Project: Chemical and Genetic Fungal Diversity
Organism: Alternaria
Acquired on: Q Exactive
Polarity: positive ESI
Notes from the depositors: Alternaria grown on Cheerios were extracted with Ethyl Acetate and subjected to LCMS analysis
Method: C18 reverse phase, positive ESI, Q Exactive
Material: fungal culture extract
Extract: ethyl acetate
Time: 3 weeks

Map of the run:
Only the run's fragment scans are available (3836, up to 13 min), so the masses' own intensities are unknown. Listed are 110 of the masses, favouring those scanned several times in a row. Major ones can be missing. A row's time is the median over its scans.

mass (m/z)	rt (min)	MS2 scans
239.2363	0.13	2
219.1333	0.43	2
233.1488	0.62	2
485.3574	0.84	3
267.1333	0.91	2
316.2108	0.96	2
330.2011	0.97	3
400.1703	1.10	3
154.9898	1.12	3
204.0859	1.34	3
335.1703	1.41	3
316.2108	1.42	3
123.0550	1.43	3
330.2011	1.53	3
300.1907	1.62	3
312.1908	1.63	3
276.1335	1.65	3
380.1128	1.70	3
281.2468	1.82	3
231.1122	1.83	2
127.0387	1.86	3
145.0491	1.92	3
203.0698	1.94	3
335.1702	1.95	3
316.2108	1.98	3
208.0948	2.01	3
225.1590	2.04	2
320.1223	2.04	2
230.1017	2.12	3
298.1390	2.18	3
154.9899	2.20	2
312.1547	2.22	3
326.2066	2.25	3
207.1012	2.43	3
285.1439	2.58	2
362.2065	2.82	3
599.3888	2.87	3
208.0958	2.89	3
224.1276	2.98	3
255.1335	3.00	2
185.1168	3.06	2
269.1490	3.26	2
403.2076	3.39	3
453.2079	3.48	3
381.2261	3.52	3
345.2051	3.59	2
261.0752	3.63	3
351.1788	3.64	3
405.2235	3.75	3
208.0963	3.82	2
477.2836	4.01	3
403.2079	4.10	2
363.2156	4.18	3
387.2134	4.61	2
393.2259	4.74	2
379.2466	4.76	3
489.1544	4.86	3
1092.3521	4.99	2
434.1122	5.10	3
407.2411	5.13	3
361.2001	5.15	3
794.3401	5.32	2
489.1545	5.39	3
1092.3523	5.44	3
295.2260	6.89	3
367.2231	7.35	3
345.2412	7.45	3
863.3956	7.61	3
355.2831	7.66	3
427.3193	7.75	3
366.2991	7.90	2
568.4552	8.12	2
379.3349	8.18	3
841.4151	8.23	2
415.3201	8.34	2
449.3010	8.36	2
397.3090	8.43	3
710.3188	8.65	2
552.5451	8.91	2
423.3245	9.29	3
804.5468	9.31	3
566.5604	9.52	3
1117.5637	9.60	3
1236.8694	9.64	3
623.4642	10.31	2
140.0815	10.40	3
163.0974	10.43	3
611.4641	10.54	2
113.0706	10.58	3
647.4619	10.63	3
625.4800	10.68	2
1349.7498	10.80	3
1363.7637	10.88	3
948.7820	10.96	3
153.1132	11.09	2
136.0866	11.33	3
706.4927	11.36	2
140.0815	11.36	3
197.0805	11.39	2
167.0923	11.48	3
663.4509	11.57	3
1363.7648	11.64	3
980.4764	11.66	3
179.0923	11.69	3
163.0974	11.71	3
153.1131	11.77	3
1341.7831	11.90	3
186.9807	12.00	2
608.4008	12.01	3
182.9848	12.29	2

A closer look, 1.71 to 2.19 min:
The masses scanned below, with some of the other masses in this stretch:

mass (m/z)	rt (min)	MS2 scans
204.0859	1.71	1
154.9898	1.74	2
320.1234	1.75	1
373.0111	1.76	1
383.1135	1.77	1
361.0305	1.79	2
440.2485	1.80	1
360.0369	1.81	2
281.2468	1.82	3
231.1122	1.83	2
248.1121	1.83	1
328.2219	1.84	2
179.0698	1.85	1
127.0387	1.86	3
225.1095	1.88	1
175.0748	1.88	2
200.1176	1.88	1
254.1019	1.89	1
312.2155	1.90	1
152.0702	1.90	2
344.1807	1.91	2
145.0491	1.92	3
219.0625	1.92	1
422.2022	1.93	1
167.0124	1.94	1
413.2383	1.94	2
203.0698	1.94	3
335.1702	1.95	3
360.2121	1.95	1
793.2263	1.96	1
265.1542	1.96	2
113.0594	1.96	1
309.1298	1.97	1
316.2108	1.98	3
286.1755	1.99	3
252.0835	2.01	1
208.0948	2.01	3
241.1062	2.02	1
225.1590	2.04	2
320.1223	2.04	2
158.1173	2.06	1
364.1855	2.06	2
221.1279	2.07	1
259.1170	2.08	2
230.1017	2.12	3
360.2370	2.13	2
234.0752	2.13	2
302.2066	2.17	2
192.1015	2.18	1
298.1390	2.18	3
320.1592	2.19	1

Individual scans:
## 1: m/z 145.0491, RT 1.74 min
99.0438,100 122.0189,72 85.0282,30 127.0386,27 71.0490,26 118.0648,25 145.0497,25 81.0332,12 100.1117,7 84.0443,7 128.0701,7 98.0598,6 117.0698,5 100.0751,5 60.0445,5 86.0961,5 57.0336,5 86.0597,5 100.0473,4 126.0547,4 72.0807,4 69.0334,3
The ion is C6H9O4+.
Peak assignments:
- 145.0497: C6H9O4+ precursor
- 127.0386: C6H7O3+ loss of H2O
- 99.0438: C5H7O2+ loss of CH2O2
- 85.0282: C4H5O2+ loss of C2H4O2
- 81.0332: C5H5O+ loss of CH2O2 + H2O
- 71.0490: C4H7O+ loss of C2H2O3
- 57.0336: C3H5O+ loss of C3H4O3

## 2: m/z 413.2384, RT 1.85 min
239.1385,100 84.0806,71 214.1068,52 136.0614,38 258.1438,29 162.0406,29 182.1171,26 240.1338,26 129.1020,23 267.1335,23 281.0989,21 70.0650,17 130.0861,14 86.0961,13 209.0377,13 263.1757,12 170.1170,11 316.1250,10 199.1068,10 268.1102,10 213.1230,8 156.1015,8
The ion is C19H33N4O6+.
Peak assignments:
- 281.0989: C12H15N3O5+•
- 267.1335: C13H19N2O4+
- 263.1757: C15H23N2O2+
- 258.1438: C11H20N3O4+
- 240.1338: C11H18N3O3+
- 239.1385: C12H19N2O3+
- 214.1068: C10H16NO4+
- 213.1230: C10H17N2O3+
- 199.1068: C9H15N2O3+
- 182.1171: C10H16NO2+
- 170.1170: C9H16NO2+
- 156.1015: C8H14NO2+
- 130.0861: C6H12NO2+
- 129.1020: C6H13N2O+
- 86.0961: C5H12N+
- 84.0806: C5H10N+
- 70.0650: C4H8N+

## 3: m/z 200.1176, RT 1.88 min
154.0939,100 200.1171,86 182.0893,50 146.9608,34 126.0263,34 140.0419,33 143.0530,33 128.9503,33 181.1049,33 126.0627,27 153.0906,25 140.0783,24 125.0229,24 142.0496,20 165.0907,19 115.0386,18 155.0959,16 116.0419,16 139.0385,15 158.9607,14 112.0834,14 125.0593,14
Unknown.

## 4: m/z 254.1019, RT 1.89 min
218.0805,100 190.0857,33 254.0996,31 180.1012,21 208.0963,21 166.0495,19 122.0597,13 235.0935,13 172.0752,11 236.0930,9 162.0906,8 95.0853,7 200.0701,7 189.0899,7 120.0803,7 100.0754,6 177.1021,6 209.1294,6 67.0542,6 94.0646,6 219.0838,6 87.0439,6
The ion is C12H16NO5+.
Peak assignments:
- 254.0996: C12H16NO5+ precursor
- 218.0805: C12H12NO3+ loss of 2 H2O
- 208.0963: C11H14NO3+ loss of CH2O2
- 200.0701: C12H10NO2+ loss of 3 H2O
- 190.0857: C11H12NO2+ loss of CH2O2 + H2O
- 180.1012: C10H14NO2+ loss of C2H2O3
- 172.0752: C11H10NO+
- 166.0495: C8H8NO3+ loss of C4H8O2
- 162.0906: C10H12NO+ loss of C2H4O4
- 122.0597: C7H8NO+
- 120.0803: C8H10N+
- 100.0754: C5H10NO+
- 95.0853: C7H11+
- 94.0646: C6H8N+
- 87.0439: C4H7O2+
- 67.0542: C5H7+

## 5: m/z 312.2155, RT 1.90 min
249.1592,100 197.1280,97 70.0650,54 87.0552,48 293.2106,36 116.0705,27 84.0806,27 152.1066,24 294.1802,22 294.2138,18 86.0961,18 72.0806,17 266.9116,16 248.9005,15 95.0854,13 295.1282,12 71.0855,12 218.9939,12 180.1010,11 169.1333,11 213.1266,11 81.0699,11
Best ion formula, uncertain: C17H30NO4+. This scan alone may not settle the call.

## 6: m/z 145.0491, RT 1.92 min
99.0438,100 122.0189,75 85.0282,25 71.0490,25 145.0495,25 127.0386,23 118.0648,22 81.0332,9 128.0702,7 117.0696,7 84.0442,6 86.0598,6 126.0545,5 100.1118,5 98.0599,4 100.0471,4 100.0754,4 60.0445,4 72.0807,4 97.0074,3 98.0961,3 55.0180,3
The ion is C6H9O4+.
Peak assignments:
- 145.0495: C6H9O4+ precursor
- 127.0386: C6H7O3+ loss of H2O
- 99.0438: C5H7O2+ loss of CH2O2
- 85.0282: C4H5O2+ loss of C2H4O2
- 81.0332: C5H5O+ loss of CH2O2 + H2O
- 71.0490: C4H7O+ loss of C2H2O3

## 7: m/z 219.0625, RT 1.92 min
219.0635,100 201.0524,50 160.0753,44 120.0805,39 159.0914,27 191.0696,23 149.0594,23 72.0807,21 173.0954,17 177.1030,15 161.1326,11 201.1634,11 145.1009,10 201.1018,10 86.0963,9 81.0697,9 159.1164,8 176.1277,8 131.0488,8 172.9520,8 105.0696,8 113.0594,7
Precursor loses H2O to 201.0524. Small ions: 113.0594 C6H9O2+, 105.0696 C8H9+, 86.0963 C5H12N+, 81.0697 C6H9+, 72.0807 C4H10N+.

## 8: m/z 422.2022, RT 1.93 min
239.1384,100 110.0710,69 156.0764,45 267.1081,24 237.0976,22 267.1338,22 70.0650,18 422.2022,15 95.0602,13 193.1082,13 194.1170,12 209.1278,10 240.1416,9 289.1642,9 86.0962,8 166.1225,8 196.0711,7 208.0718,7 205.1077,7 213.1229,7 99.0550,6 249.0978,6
Ion C19H28N5O6+, likely [M+H]+ of C19H27N5O6; structure open.
Peak assignments:
- 422.2022: C19H28N5O6+ precursor
- 267.1338: C13H19N2O4+
- 267.1081: C11H15N4O4+
- 249.0978: C11H13N4O3+
- 239.1384: C12H19N2O3+
- 237.0976: C10H13N4O3+
- 213.1229: C10H17N2O3+
- 209.1278: C11H17N2O2+
- 208.0718: C9H10N3O3+
- 205.1077: C10H13N4O+
- 196.0711: C8H10N3O3+
- 194.1170: C11H16NO2+
- 193.1082: C9H13N4O+
- 166.1225: C10H16NO+
- 156.0764: C6H10N3O2+
- 110.0710: C5H8N3+
- 99.0550: C4H7N2O+
- 95.0602: C5H7N2+
- 86.0962: C5H12N+
- 70.0650: C4H8N+

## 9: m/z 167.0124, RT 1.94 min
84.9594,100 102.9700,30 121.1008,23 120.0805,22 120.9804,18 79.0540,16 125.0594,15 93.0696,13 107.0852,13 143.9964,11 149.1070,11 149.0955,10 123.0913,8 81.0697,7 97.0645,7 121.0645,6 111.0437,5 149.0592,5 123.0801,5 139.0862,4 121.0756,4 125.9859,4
Likely calcium adduct ion: CaC5H7N2O2+. This scan alone may not settle the call.

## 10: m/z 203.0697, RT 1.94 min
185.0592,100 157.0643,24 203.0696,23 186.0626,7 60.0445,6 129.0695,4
The ion is C12H11O3+.
Peak assignments:
- 203.0696: C12H11O3+ precursor
- 185.0592: C12H9O2+ loss of H2O
- 157.0643: C11H9O+ loss of CH2O2

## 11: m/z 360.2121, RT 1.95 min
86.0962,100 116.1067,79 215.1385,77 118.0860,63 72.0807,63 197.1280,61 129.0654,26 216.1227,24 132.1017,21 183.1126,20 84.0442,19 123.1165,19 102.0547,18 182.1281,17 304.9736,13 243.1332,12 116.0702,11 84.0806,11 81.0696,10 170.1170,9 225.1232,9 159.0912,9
Ion C16H30N3O6+, likely [M+H]+ of C16H29N3O6; structure open.
Peak assignments:
- 243.1332: C11H19N2O4+
- 225.1232: C11H17N2O3+
- 216.1227: C10H18NO4+
- 215.1385: C10H19N2O3+
- 197.1280: C10H17N2O2+
- 183.1126: C9H15N2O2+
- 182.1281: C9H16N3O+
- 170.1170: C9H16NO2+
- 159.0912: C10H11N2+
- 132.1017: C6H14NO2+
- 129.0654: C5H9N2O2+
- 123.1165: C9H15+
- 118.0860: C5H12NO2+
- 116.1067: C6H14NO+
- 116.0702: C5H10NO2+
- 102.0547: C4H8NO2+
- 86.0962: C5H12N+
- 84.0806: C5H10N+
- 84.0442: C4H6NO+
- 81.0696: C6H9+
- 72.0807: C4H10N+
Chance of each structure for C16H29N3O6 [M+H]+:
- Glu-Ile-Val, CCC(C)C(NC(=O)C(N)CCC(=O)O)C(=O)NC(C(=O)O)C(C)C (0.18)
- Glu-Leu-Val, CC(C)CC(NC(=O)C(N)CCC(=O)O)C(=O)NC(C(=O)O)C(C)C (0.05)
- something else (0.77)

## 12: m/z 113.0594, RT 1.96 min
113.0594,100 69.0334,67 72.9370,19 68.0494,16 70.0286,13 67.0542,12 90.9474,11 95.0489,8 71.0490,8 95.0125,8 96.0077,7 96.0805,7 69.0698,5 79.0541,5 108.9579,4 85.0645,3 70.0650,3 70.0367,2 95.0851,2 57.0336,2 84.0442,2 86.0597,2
The ion is C6H9O2+.
Peak assignments:
- 113.0594: C6H9O2+ precursor
- 95.0489: C6H7O+ loss of H2O
- 85.0645: C5H9O+ loss of CO
- 71.0490: C4H7O+ loss of C2H2O
- 69.0698: C5H9+ loss of CO2
- 69.0334: C4H5O+ loss of C2H4O
- 67.0542: C5H7+ loss of CH2O2
Chance of each structure for C6H10O3 [M+H-H2O]+:
- (Hydroxyethyl)methacrylate, C=C(C)C(=O)OCCO (0.14)
- something else (0.86)

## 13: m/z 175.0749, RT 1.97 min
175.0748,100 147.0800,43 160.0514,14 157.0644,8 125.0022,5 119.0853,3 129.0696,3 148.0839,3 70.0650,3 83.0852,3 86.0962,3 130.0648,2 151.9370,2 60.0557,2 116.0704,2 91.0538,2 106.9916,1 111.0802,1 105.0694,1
The ion is C11H11O2+.
Peak assignments:
- 175.0748: C11H11O2+ precursor
- 160.0514: C10H8O2+•
- 157.0644: C11H9O+ loss of H2O
- 147.0800: C10H11O+ loss of CO
- 129.0696: C10H9+ loss of CH2O2
- 119.0853: C9H11+ loss of C2O2
Chance of each structure for C11H10O2 [M+H]+:
- Menadiol, Cc1cc(O)c2ccccc2c1O (0.15)
- something else (0.85)

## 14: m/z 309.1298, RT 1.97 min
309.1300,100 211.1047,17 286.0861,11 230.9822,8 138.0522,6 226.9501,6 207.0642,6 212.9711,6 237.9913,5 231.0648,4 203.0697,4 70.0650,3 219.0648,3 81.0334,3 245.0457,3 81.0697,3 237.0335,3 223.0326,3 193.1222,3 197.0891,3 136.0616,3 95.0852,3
Small ions: 136.0616 C5H6N5+, 95.0852 C7H11+, 81.0697 C6H9+, 81.0334 C5H5O+, 70.0650 C4H8N+.

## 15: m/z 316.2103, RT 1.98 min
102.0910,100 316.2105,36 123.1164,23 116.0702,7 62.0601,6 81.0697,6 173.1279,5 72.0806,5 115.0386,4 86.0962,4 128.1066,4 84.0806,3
Ion C16H30NO5+, likely [M+H]+ of C16H29NO5; structure open. Class: Fatty Acyls.
Peak assignments:
- 316.2105: C16H30NO5+ precursor
- 128.1066: C7H14NO+
- 123.1164: C9H15+
- 116.0702: C5H10NO2+
- 115.0386: C5H7O3+
- 102.0910: C5H12NO+
- 86.0962: C5H12N+
- 81.0697: C6H9+
- 72.0806: C4H10N+
- 62.0601: C2H8NO+
Chance of each structure for C16H29NO5 [M+H]+:
- COC(=O)CCC(=O)OCCN1C(C)(C)CC(O)CC1(C)C (0.07)
- CC1(C)CC(OC(=O)CCCC(=O)O)CC(C)(C)N1CCO (in silico) (0.04)
- COC(=O)CCC(=O)OC1CC(C)(C)N(CCO)C(C)(C)C1 (in silico) (0.04)
- something else (0.85)

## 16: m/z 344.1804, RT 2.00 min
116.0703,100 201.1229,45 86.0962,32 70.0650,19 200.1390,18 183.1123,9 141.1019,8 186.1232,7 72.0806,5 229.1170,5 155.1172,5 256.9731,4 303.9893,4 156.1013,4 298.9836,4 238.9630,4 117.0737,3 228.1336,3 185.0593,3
Ion C15H26N3O6+, likely [M+H]+ of C15H25N3O6; structure open. Class: Carboxylic acids and derivatives.
Peak assignments:
- 229.1170: C10H17N2O4+
- 201.1229: C9H17N2O3+
- 200.1390: C9H18N3O2+
- 186.1232: C8H16N3O2+
- 183.1123: C9H15N2O2+
- 156.1013: C8H14NO2+
- 155.1172: C8H15N2O+
- 141.1019: C7H13N2O+
- 116.0703: C5H10NO2+
- 86.0962: C5H12N+
- 72.0806: C4H10N+
- 70.0650: C4H8N+
Chance of each structure for C15H25N3O6 [M+H]+:
- Asp-Ile-Pro, CCC(C)C(NC(=O)C(N)CC(=O)O)C(=O)N1CCCC1C(=O)O (0.51)
- Asp-Leu-Pro, CC(C)CC(NC(=O)C(N)CC(=O)O)C(=O)N1CCCC1C(=O)O (0.05)
- something else (0.44)

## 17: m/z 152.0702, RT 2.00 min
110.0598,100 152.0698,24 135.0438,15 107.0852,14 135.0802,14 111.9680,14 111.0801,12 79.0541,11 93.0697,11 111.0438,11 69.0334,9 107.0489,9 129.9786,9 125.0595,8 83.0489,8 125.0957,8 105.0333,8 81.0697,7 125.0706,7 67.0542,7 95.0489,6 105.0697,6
Ion C8H10NO2+, likely [M+H]+ of C8H9NO2; structure open.
Peak assignments:
- 152.0698: C8H10NO2+ precursor
- 135.0438: C8H7O2+ loss of NH3
- 125.0595: C7H9O2+ loss of HCN
- 111.0438: C6H7O2+ loss of C2H3N
- 110.0598: C6H8NO+ loss of C2H2O
- 107.0489: C7H7O+ loss of CH3NO
- 105.0333: C7H5O+ loss of CH5NO
- 95.0489: C6H7O+ loss of C2H3NO
- 93.0697: C7H9+ loss of CHNO2
- 83.0489: C5H7O+ loss of C3H3NO
- 81.0697: C6H9+ loss of C2HNO2
- 79.0541: C6H7+ loss of C2H3NO2
- 69.0334: C4H5O+ loss of C4H5NO
- 67.0542: C5H7+ loss of C3H3NO2
Chance of each structure for C8H9NO2 [M+H]+:
- Acetaminophen, CC(=O)Nc1ccc(O)cc1 (0.24)
- 3-Acetamidophenol, CC(=O)Nc1cccc(O)c1 (0.04)
- 4-(furan-3-yl)pyrrolidin-2-one, O=C1CC(c2ccoc2)CN1 (0.03)
- something else (0.69)

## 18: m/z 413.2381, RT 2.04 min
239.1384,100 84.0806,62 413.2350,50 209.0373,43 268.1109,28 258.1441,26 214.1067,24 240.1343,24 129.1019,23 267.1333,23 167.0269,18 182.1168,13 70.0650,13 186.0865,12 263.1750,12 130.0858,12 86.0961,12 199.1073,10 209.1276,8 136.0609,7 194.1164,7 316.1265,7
Small ions: 130.0858 C6H12NO2+, 129.1019 C6H13N2O+, 86.0961 C5H12N+, 84.0806 C5H10N+, 70.0650 C4H8N+.

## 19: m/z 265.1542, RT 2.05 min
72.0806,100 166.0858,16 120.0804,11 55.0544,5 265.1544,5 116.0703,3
[M+H]+ of C14H20N2O3; a weak lead is Valylphenylalanine, CC(C)C(N)C(=O)NC(Cc1ccccc1)C(=O)O or something close to it. Class: Carboxylic acids and derivatives.
Peak assignments:
- 265.1544: C14H21N2O3+ precursor
- 166.0858: C9H12NO2+ loss of C5H9NO
- 120.0804: C8H10N+
- 72.0806: C4H10N+
- 55.0544: C4H7+

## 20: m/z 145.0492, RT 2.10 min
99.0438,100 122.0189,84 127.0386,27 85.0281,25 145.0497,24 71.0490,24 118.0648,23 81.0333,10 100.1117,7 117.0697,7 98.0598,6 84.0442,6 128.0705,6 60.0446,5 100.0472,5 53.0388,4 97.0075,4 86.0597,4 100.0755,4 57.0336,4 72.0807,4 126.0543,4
The ion is C6H9O4+.
Peak assignments:
- 145.0497: C6H9O4+ precursor
- 127.0386: C6H7O3+ loss of H2O
- 99.0438: C5H7O2+ loss of CH2O2
- 85.0281: C4H5O2+ loss of C2H4O2
- 81.0333: C5H5O+ loss of CH2O2 + H2O
- 71.0490: C4H7O+ loss of C2H2O3
- 57.0336: C3H5O+ loss of C3H4O3
- 53.0388: C4H5+ loss of C2H4O4

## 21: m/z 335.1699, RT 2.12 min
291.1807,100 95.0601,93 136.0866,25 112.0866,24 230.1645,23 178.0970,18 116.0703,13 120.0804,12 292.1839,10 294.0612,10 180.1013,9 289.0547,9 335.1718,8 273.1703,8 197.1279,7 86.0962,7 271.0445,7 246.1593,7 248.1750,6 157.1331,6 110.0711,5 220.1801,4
Candidate ion formulas, none certain: C16H23N4O4+ 0.18. Precursor loses CO2 to 291.1807. Small ions: 157.1331 C8H17N2O+, 136.0866 C7H10N3+, 120.0804 C8H10N+, 116.0703 C5H10NO2+, 112.0866 C5H10N3+, 95.0601 C5H7N2+, 86.0962 C5H12N+.

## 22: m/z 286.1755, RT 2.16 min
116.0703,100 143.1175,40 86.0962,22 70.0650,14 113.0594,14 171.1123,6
[M+H]+ of C13H23N3O4; a weak lead is Ala-Val-Pro, CC(N)C(=O)NC(C(=O)N1CCCC1C(=O)O)C(C)C or something close to it.
Peak assignments:
- 171.1123: C8H15N2O2+
- 143.1175: C7H15N2O+
- 116.0703: C5H10NO2+
- 113.0594: C6H9O2+
- 86.0962: C5H12N+
- 70.0650: C4H8N+
Chance of each structure for C13H23N3O4 [M+H]+:
- Ala-Val-Pro, CC(N)C(=O)NC(C(=O)N1CCCC1C(=O)O)C(C)C (0.42)
- Val-Ala-Pro, CC(NC(=O)C(N)C(C)C)C(=O)N1CCCC1C(=O)O (0.04)
- CC(C)CC(N)C(=O)NCC(=O)N1CCCC1C(=O)O (0.04)
- something else (0.50)

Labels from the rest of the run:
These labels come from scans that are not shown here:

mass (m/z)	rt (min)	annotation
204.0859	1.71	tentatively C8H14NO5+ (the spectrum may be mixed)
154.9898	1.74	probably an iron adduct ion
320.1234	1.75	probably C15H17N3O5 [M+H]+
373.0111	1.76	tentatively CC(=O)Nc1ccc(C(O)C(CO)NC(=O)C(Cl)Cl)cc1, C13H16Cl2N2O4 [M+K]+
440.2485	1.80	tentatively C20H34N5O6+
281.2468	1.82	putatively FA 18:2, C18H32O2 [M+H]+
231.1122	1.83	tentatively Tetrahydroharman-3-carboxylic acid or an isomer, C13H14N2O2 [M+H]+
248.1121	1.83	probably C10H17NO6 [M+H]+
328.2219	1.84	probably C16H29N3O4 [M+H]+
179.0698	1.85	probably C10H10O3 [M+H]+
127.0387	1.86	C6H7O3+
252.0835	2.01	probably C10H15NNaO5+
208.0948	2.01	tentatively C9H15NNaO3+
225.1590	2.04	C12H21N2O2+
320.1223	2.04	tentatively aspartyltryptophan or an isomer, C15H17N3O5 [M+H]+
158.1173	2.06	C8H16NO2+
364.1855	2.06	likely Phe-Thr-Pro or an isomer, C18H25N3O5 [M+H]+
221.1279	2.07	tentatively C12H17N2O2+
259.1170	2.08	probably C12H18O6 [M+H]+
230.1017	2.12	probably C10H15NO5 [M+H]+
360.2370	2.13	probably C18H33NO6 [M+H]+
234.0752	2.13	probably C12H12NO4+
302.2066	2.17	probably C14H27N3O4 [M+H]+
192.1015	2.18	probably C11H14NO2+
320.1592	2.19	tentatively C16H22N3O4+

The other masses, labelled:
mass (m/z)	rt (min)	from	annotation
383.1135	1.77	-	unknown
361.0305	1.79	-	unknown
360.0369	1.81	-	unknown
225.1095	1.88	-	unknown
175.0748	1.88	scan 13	C11H11O2+
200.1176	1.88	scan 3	unknown
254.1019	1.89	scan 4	C12H16NO5+
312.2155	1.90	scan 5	tentatively C17H30NO4+
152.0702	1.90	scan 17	probably C8H9NO2 [M+H]+
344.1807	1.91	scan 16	probably C15H25N3O6 [M+H]+
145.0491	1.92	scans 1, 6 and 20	C6H9O4+
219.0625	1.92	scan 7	unknown
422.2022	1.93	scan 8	probably C19H27N5O6 [M+H]+
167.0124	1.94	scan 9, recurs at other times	probably a calcium adduct ion (perhaps background, or a peak's tail)
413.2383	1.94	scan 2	C19H33N4O6+
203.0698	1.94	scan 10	C12H11O3+
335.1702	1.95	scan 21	unknown
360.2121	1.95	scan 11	probably C16H29N3O6 [M+H]+
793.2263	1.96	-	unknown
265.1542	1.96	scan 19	tentatively Valylphenylalanine or an isomer, C14H20N2O3 [M+H]+
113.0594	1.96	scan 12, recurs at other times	C6H9O2+ (perhaps background, or a peak's tail)
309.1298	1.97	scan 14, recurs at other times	unknown (perhaps background, or a peak's tail)
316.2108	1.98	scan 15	probably C16H29NO5 [M+H]+
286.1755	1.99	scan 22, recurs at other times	tentatively Ala-Val-Pro or an isomer, C13H23N3O4 [M+H]+ (perhaps background, or a peak's tail)
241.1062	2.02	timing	probably [M+H-H2O]+ of the molecule that gives 259.1170 (C12H18O6)
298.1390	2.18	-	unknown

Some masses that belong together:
- At 2.08 min, 2 masses probably come from one molecule, C12H18O6: 259.1170 [M+H]+ and 241.1062 [M+H-H2O]+.